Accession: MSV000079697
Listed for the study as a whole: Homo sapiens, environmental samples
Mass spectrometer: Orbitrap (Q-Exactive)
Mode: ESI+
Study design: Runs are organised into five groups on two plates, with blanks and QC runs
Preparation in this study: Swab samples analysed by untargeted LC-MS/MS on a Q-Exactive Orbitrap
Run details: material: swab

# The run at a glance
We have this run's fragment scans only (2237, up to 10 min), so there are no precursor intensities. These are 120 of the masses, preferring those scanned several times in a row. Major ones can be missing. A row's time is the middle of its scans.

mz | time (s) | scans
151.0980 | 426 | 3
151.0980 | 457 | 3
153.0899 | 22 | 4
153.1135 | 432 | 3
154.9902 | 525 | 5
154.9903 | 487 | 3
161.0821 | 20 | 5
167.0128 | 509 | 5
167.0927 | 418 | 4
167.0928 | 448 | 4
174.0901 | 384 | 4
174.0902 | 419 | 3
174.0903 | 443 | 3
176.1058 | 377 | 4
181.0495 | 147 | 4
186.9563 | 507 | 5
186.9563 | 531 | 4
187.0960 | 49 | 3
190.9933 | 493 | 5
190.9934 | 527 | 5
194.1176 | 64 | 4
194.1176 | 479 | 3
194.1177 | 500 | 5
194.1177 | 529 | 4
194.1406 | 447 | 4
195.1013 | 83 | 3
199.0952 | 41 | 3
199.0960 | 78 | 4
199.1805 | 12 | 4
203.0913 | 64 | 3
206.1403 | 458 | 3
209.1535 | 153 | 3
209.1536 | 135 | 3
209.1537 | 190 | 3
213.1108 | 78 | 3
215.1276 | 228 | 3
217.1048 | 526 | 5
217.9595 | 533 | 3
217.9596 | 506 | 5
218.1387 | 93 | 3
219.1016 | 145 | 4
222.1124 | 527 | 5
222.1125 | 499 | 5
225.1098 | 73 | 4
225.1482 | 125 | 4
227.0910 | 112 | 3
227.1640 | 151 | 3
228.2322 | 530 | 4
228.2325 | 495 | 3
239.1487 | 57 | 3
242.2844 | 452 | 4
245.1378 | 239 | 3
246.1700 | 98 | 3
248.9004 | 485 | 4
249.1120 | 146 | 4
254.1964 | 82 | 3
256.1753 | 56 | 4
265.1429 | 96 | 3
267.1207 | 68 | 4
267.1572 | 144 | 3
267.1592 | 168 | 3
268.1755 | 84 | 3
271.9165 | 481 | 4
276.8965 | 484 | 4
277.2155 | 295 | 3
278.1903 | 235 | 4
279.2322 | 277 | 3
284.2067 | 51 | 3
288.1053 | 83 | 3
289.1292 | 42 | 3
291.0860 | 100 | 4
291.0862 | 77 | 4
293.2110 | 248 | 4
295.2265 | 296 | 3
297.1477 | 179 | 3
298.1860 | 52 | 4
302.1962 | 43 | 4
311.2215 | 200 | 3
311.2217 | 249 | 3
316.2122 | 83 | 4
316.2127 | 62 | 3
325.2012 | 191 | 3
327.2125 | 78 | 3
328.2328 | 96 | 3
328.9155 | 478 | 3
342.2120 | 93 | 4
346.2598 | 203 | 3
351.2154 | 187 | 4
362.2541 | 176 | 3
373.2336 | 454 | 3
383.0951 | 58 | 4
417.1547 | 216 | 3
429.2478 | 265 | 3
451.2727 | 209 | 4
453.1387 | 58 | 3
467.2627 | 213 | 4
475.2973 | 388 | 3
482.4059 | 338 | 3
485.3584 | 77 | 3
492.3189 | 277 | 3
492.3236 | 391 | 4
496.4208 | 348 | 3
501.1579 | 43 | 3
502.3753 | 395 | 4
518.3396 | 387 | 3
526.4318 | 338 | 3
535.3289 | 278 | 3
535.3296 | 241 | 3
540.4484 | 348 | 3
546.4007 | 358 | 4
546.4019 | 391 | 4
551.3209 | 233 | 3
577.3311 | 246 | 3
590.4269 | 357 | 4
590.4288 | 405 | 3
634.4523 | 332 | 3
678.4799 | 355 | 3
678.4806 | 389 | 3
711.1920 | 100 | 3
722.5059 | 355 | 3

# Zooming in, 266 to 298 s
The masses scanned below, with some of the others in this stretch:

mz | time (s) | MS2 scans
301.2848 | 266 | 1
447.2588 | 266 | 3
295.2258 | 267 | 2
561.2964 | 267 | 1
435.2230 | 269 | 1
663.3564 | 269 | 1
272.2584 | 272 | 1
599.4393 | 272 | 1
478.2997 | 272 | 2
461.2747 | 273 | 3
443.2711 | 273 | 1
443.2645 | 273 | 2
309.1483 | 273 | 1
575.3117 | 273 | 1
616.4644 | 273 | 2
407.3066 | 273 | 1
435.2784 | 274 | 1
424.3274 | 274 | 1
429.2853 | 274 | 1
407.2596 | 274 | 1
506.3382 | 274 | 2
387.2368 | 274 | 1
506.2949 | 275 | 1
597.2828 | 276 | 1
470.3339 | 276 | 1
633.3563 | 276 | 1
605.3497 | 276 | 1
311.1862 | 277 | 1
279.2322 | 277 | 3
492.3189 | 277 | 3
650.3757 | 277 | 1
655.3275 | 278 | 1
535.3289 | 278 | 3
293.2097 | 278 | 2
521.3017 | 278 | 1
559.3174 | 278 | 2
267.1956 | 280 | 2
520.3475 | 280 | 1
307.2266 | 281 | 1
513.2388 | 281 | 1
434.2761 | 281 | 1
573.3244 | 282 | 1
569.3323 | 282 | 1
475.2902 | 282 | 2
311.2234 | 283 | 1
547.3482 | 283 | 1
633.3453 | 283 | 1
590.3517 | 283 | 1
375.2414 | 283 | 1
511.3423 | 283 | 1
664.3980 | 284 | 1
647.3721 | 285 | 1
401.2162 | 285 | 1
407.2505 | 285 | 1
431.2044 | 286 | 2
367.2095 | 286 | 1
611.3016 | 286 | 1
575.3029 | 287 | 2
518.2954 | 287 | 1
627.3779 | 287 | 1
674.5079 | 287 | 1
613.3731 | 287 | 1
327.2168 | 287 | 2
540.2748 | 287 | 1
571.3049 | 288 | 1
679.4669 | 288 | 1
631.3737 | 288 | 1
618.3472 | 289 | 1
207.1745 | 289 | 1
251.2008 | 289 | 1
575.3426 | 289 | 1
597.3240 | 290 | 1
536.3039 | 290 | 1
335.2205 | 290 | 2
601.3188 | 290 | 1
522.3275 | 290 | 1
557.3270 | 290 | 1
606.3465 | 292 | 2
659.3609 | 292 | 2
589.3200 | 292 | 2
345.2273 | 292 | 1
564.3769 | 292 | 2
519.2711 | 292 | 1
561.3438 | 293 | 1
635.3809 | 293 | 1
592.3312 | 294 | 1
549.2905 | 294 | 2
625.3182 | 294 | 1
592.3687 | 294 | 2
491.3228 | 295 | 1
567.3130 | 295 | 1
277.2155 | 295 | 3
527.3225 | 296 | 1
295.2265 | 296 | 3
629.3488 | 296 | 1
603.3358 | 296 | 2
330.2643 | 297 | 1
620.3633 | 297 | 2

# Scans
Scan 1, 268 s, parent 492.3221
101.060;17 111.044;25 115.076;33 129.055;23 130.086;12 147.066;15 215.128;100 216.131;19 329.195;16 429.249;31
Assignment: Fragments with one fitting formula: 130.086 C6H12NO2+, 129.055 C6H9O3+, 115.076 C6H11O2+, 111.044 C6H7O2+, 101.060 C5H9O2+. No formula scored well. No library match.

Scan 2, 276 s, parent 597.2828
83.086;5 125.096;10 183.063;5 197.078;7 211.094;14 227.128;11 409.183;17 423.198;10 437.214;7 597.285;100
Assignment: Fragments with one fitting formula: 83.086 C6H11+. No formula scored well. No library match.

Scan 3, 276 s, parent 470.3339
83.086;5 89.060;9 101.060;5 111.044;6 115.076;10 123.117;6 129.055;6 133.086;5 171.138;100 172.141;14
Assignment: Assigned ions: 171.138 C10H19O2+, 115.076 C6H11O2+. Tentatively CCCCCCCC(=O)OCCOCCOCCOCCOCCOCCOCCO (C22H44O9, [M+NH4]+).
Structure candidates for C22H44O9 [M+NH4]+, most likely first: 55% CCCCCCCC(=O)OCCOCCOCCOCCOCCOCCOCCO; 45% something else

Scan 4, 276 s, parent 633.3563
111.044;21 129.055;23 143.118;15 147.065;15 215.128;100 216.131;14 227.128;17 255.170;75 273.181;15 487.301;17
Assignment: Mass differences fit C6H10O4 to 487.301. Tentative composition C30H53N2O12+. This ion alone may not settle the call.

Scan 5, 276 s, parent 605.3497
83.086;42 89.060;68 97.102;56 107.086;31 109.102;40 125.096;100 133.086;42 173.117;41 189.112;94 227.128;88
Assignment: Fragment formulas: 227.128 C12H19O4+, 189.112 C9H17O4+, 89.060 C4H9O2+. Tentative composition C30H53O12+.

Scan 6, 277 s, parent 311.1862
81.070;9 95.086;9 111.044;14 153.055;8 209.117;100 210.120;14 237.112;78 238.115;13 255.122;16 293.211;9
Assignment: Peaks explained: 255.122 C13H19O5+, 237.112 C13H17O4+, 209.117 C12H17O3+. Ion C17H27O5+, likely [M+H]+ of C17H26O5; structure open.

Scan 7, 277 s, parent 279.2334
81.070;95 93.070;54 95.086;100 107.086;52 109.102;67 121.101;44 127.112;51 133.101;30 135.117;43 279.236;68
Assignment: Fragments with one fitting formula: 109.102 C8H13+, 107.086 C8H11+, 95.086 C7H11+, 93.070 C7H9+, 81.070 C6H9+. No formula scored well. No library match.

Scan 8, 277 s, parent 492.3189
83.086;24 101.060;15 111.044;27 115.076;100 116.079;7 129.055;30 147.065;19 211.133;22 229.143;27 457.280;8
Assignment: Tentative composition C24H46NO9+. This scan alone may not settle the call.

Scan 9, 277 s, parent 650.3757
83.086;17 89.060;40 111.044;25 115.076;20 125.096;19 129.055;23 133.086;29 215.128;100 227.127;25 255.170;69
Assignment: Tentative composition C31H56NO13+.

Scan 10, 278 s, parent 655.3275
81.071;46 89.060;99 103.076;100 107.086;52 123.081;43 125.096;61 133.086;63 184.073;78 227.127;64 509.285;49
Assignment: Fragments with one fitting formula: 107.086 C8H11+, 103.076 C5H11O2+, 89.060 C4H9O2+, 81.071 C6H9+. Often a marker: 89.060 (polyethylene glycol unit); isomers are possible. Candidate ion formulas, none certain: C40H47O8+ 0.12. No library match.

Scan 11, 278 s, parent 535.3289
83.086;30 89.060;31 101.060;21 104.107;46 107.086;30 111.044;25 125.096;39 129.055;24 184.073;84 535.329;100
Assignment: Fragments with one fitting formula: 111.044 C6H7O2+, 107.086 C8H11+, 104.107 C5H14NO+, 89.060 C4H9O2+, 83.086 C6H11+. Often a marker: 104.107 (choline), 89.060 (polyethylene glycol unit); isomers are possible. No formula scored well. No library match.

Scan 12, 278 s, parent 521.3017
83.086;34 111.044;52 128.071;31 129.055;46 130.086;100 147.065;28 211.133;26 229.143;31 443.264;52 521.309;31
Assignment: Fragments with one fitting formula: 130.086 C6H12NO2+, 129.055 C6H9O3+, 128.071 C6H10NO2+, 111.044 C6H7O2+, 83.086 C6H11+. No formula scored well. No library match.

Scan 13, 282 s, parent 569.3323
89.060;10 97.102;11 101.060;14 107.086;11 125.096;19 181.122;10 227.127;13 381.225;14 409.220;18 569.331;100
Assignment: Tentative composition C28H50NaO10+.

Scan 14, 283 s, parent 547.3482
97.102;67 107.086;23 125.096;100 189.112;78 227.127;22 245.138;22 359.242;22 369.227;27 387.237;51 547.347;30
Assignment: Peaks explained: 387.237 C20H35O7+, 189.112 C9H17O4+, 97.102 C7H13+. Ion C28H51O10+, likely [M+H]+ of C28H50O10; structure open.

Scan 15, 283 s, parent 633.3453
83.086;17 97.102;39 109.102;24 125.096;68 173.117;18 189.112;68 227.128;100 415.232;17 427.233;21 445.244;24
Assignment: Tentative composition C31H53O13+. This ion alone may not settle the call.

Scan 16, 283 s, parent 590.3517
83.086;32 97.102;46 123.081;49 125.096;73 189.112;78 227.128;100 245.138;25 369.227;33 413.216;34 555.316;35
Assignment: Mass differences fit H2O + NH3 to 555.316. Tentative composition C29H52NO11+. This ion alone may not settle the call.

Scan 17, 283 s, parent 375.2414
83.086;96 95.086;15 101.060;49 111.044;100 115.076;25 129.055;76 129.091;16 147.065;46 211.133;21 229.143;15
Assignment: Fragments with one fitting formula: 129.055 C6H9O3+, 115.076 C6H11O2+, 111.044 C6H7O2+, 101.060 C5H9O2+, 83.086 C6H11+. No formula scored well. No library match.

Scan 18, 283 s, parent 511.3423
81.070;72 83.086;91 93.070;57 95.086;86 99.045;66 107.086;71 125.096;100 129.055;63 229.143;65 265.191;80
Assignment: Fragments with one fitting formula: 107.086 C8H11+, 99.045 C5H7O2+, 95.086 C7H11+, 83.086 C6H11+, 81.070 C6H9+. No formula scored well. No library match.

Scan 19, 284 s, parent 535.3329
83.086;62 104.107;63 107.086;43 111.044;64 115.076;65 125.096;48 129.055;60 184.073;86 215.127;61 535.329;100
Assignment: Fragments with one fitting formula: 129.055 C6H9O3+, 115.076 C6H11O2+, 111.044 C6H7O2+, 104.107 C5H14NO+, 83.086 C6H11+. Often a marker: 104.107 (choline); isomers are possible. No formula scored well. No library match.

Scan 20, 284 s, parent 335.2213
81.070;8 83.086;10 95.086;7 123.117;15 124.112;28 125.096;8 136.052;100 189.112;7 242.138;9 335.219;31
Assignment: Ion formula C20H31O4+; adduct and structure open. This scan alone may not settle the call.

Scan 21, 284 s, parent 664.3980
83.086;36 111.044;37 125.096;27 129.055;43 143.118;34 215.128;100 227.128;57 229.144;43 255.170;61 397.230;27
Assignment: Fragments with one fitting formula: 129.055 C6H9O3+, 111.044 C6H7O2+, 83.086 C6H11+. No formula scored well. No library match.

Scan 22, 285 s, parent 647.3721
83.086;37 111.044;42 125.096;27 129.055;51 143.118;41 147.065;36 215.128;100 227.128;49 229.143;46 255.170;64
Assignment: Fragments with one fitting formula: 143.118 C7H15N2O+, 129.055 C6H9O3+, 111.044 C6H7O2+, 83.086 C6H11+. Candidate ion formulas, none certain: C35H55N2O7S+ 0.09. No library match.

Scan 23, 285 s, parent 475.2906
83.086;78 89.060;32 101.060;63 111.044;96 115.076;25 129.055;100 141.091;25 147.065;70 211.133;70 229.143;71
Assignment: Tentative composition C24H43O9+. This ion alone may not settle the call.

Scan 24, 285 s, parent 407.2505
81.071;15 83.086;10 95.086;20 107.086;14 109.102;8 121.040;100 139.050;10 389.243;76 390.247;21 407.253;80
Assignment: Fragments with one fitting formula: 139.050 C6H7N2O2+, 107.086 C8H11+, 95.086 C7H11+, 83.086 C6H11+, 81.071 C6H9+. No formula scored well. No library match.

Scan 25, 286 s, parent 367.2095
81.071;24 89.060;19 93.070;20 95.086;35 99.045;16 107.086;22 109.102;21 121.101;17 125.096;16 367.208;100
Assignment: Tentative composition C18H32NaO6+. This scan alone may not settle the call.

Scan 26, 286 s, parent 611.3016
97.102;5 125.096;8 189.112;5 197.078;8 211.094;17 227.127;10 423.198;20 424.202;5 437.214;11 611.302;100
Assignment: Fragment formulas: 437.214 C21H34NaO8+, 423.198 C20H32NaO8+, 227.127 C12H19O4+, 211.094 C9H16NaO4+, 197.078 C8H14NaO4+, 189.112 C9H17O4+. Tentative composition C29H48NaO12+.

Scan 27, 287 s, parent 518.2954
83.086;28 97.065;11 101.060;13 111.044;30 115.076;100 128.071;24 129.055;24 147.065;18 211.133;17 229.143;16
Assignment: Candidate ion formulas, none certain: C25H44NO10+ 0.87. Assuming C25H44NO10+: assigned ions: 147.065 C6H11O4+, 129.055 C6H9O3+, 128.071 C6H10NO2+, 115.076 C6H11O2+, 111.044 C6H7O2+, 83.086 C6H11+. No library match.

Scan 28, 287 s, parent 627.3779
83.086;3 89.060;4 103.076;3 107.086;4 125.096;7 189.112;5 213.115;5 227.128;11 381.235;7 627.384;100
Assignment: Fragments with one fitting formula: 107.086 C8H11+, 103.076 C5H11O2+, 89.060 C4H9O2+, 83.086 C6H11+. Often a marker: 89.060 (polyethylene glycol unit); isomers are possible. Candidate ion formulas, none certain: C31H55N4O7S+ 0.12. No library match.

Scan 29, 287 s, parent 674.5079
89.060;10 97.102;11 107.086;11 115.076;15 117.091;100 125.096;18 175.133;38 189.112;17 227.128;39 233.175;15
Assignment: Tentatively PPG (11), CC(O)COC(C)COC(C)COC(C)COC(C)COC(C)COC(C)COC(C)COC(C)COC(C)COC(C)CO (C33H68O12, [M+NH4]+). This scan alone may not settle the call.
Structure candidates for C33H68O12 [M+NH4]+, most likely first: 56% PPG (11), CC(O)COC(C)COC(C)COC(C)COC(C)COC(C)COC(C)COC(C)COC(C)COC(C)COC(C)CO; 44% something else

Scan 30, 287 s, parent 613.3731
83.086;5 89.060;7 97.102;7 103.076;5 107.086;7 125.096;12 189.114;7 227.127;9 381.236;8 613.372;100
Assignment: Fragments with one fitting formula: 107.086 C8H11+, 103.076 C5H11O2+, 97.102 C7H13+, 89.060 C4H9O2+, 83.086 C6H11+. Often a marker: 89.060 (polyethylene glycol unit); isomers are possible. No formula scored well. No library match.

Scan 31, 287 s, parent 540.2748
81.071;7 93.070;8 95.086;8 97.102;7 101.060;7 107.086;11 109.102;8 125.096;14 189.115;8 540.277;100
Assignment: Fragments with one fitting formula: 109.102 C8H13+, 107.086 C8H11+, 95.086 C7H11+, 93.070 C7H9+, 81.071 C6H9+. No formula scored well. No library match.

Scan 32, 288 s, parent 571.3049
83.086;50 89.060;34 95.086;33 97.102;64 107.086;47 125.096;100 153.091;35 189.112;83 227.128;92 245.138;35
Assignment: Fragments with one fitting formula: 107.086 C8H11+, 97.102 C7H13+, 95.086 C7H11+, 89.060 C4H9O2+, 83.086 C6H11+. Often a marker: 89.060 (polyethylene glycol unit); isomers are possible. Candidate ion formulas, none certain: C28H47N2O8S+ 0.30. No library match.

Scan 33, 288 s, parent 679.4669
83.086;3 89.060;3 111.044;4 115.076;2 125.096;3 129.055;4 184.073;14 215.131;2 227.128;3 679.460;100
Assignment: Fragments with one fitting formula: 129.055 C6H9O3+, 115.076 C6H11O2+, 111.044 C6H7O2+, 89.060 C4H9O2+, 83.086 C6H11+. Often a marker: 89.060 (polyethylene glycol unit); isomers are possible. No formula scored well. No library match.

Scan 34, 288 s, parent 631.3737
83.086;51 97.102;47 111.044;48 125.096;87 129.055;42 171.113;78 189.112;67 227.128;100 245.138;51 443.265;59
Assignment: Fragments with one fitting formula: 171.113 C8H15N2O2+, 129.055 C6H9O3+, 111.044 C6H7O2+, 97.102 C7H13+, 83.086 C6H11+. No formula scored well. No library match.

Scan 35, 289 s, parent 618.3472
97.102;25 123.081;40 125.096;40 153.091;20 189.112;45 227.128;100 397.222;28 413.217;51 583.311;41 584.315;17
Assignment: Mass differences fit H2O + NH3 to 583.311. Tentative composition C30H52NO12+. This ion alone may not settle the call.

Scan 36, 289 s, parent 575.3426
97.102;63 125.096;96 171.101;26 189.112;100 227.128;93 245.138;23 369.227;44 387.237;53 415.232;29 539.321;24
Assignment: Mass differences fit 2 H2O to 539.321. Fragment formulas: 227.128 C12H19O4+, 189.112 C9H17O4+, 97.102 C7H13+. Tentative composition C29H51O11+.

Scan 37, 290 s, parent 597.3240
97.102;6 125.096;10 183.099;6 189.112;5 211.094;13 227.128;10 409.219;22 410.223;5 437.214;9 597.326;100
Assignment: Tentative composition C29H50NaO11+.

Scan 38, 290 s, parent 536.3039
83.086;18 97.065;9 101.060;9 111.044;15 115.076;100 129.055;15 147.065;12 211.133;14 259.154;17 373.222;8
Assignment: Candidate ion formulas, none certain: C29H46NO6S+ 0.58; C25H46NO11+ 0.12. Assuming C29H46NO6S+: fragments: 259.154 C13H23O5+, 115.076 C6H11O2+, 83.086 C6H11+. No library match.

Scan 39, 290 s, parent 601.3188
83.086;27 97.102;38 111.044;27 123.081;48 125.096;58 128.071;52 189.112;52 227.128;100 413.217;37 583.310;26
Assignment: Mass differences fit H2O to 583.310. Tentative composition C30H49O12+. This scan alone may not settle the call.

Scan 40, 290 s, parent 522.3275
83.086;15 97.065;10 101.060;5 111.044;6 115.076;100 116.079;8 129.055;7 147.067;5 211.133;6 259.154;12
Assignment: Peaks explained: 115.076 C6H11O2+, 83.086 C6H11+. Ion C25H48NO10+, likely [M+NH4]+ of C25H44O10; structure open.

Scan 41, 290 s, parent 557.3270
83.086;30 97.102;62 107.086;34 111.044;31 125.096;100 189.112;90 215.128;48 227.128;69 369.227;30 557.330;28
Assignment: Fragments with one fitting formula: 111.044 C6H7O2+, 107.086 C8H11+, 97.102 C7H13+, 83.086 C6H11+. No formula scored well. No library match.

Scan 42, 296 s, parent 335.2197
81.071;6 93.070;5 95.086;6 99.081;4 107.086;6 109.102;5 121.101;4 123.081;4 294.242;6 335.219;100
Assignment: Fragment formulas: 107.086 C8H11+, 95.086 C7H11+, 93.070 C7H9+, 81.071 C6H9+. A weak lead: FA 18:2;O2, C18H32O4, [M+Na]+.

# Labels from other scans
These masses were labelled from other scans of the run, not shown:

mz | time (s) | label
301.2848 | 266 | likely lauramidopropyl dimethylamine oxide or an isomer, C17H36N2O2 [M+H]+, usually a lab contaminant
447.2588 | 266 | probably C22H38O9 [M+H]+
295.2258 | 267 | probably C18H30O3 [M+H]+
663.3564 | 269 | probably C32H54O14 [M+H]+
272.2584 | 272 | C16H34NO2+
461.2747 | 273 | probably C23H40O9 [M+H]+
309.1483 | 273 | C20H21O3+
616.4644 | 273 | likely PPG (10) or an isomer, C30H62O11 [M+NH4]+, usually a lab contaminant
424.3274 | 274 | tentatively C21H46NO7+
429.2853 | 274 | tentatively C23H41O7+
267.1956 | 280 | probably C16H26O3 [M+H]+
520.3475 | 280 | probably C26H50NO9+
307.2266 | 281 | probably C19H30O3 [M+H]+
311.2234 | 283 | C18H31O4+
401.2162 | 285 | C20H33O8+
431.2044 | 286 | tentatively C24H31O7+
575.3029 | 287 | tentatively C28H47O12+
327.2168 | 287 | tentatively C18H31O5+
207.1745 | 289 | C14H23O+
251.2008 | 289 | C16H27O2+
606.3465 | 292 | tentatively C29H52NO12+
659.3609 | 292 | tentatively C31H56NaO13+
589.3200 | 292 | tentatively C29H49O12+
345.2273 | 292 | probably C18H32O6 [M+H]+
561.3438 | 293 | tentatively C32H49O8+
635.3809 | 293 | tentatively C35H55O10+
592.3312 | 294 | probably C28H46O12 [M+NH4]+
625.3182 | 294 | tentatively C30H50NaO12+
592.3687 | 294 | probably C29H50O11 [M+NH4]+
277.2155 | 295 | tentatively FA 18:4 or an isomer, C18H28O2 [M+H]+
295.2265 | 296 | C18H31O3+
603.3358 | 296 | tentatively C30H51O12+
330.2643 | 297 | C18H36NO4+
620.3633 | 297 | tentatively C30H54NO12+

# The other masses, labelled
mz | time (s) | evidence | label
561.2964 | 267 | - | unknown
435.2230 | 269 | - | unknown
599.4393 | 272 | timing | probably [M+H]+ of the molecule that gives 616.4644 (likely PPG (10) or an isomer), usually a lab contaminant
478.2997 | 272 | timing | probably [M+NH4]+ of the molecule that gives 461.2747 (C23H40O9)
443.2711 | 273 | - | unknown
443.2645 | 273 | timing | probably [M+H-H2O]+ of the molecule that gives 461.2747 (C23H40O9)
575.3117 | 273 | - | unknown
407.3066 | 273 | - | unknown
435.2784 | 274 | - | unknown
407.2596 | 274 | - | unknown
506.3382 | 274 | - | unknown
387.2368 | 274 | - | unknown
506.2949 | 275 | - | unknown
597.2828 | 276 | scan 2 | unknown
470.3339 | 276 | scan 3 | tentatively CCCCCCCC(=O)OCCOCCOCCOCCOCCOCCOCCO, C22H44O9 [M+NH4]+, usually a lab contaminant
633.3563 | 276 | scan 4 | tentatively C30H53N2O12+
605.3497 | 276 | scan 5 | tentatively C30H53O12+
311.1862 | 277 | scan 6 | probably C17H26O5 [M+H]+
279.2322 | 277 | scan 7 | unknown
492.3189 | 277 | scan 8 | tentatively C24H46NO9+
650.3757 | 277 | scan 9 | tentatively C31H56NO13+
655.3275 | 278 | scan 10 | unknown
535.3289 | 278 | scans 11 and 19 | unknown
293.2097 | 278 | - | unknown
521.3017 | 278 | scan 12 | unknown
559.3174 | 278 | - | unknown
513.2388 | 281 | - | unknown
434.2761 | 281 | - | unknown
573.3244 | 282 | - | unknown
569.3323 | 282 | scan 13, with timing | probably [M+Na]+ of the molecule that gives 547.3482 (C28H50O10)
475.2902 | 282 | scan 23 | tentatively C24H43O9+
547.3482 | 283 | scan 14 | probably C28H50O10 [M+H]+
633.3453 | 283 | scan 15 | tentatively C31H53O13+
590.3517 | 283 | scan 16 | tentatively C29H52NO11+
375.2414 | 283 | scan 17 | unknown
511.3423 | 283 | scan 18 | unknown
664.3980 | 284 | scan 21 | unknown
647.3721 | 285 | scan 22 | unknown
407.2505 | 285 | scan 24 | unknown
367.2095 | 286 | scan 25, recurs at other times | tentatively C18H32NaO6+ (perhaps background, or a peak's tail)
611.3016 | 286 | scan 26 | tentatively C29H48NaO12+
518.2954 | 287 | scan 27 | unknown
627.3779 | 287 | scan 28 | unknown
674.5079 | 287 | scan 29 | tentatively PPG (11), C33H68O12 [M+NH4]+, usually a lab contaminant
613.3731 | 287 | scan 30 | unknown
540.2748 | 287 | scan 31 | unknown
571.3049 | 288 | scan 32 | unknown
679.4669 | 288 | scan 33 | unknown
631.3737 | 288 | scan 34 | unknown
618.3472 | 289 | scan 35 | tentatively C30H52NO12+
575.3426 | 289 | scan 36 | tentatively C29H51O11+
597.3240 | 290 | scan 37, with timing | probably [M+Na]+ of the molecule that gives 592.3687 (C29H50O11)
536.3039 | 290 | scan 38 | unknown
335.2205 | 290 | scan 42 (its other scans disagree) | tentatively FA 18:2;O2, C18H32O4 [M+Na]+
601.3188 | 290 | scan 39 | tentatively C30H49O12+
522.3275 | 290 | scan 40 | probably C25H44O10 [M+NH4]+
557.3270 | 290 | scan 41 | unknown
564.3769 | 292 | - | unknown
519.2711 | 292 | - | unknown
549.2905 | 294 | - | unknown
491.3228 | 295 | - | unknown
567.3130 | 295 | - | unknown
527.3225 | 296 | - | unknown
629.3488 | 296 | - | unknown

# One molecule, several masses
- At 273 s, 3 masses probably come from one molecule, C23H40O9: 461.2747 [M+H]+, 478.2997 [M+NH4]+ and 443.2645 [M+H-H2O]+.
- At 273 s, 2 masses probably come from one molecule, likely PPG (10) or an isomer (C30H62O11), usually a lab contaminant: 616.4644 [M+NH4]+ and 599.4393 [M+H]+.
- At 283 s, 2 masses probably come from one molecule, C28H50O10: 547.3482 [M+H]+ and 569.3323 [M+Na]+.
- At 294 s, 2 masses probably come from one molecule, C29H50O11: 592.3687 [M+NH4]+ and 597.3240 [M+Na]+.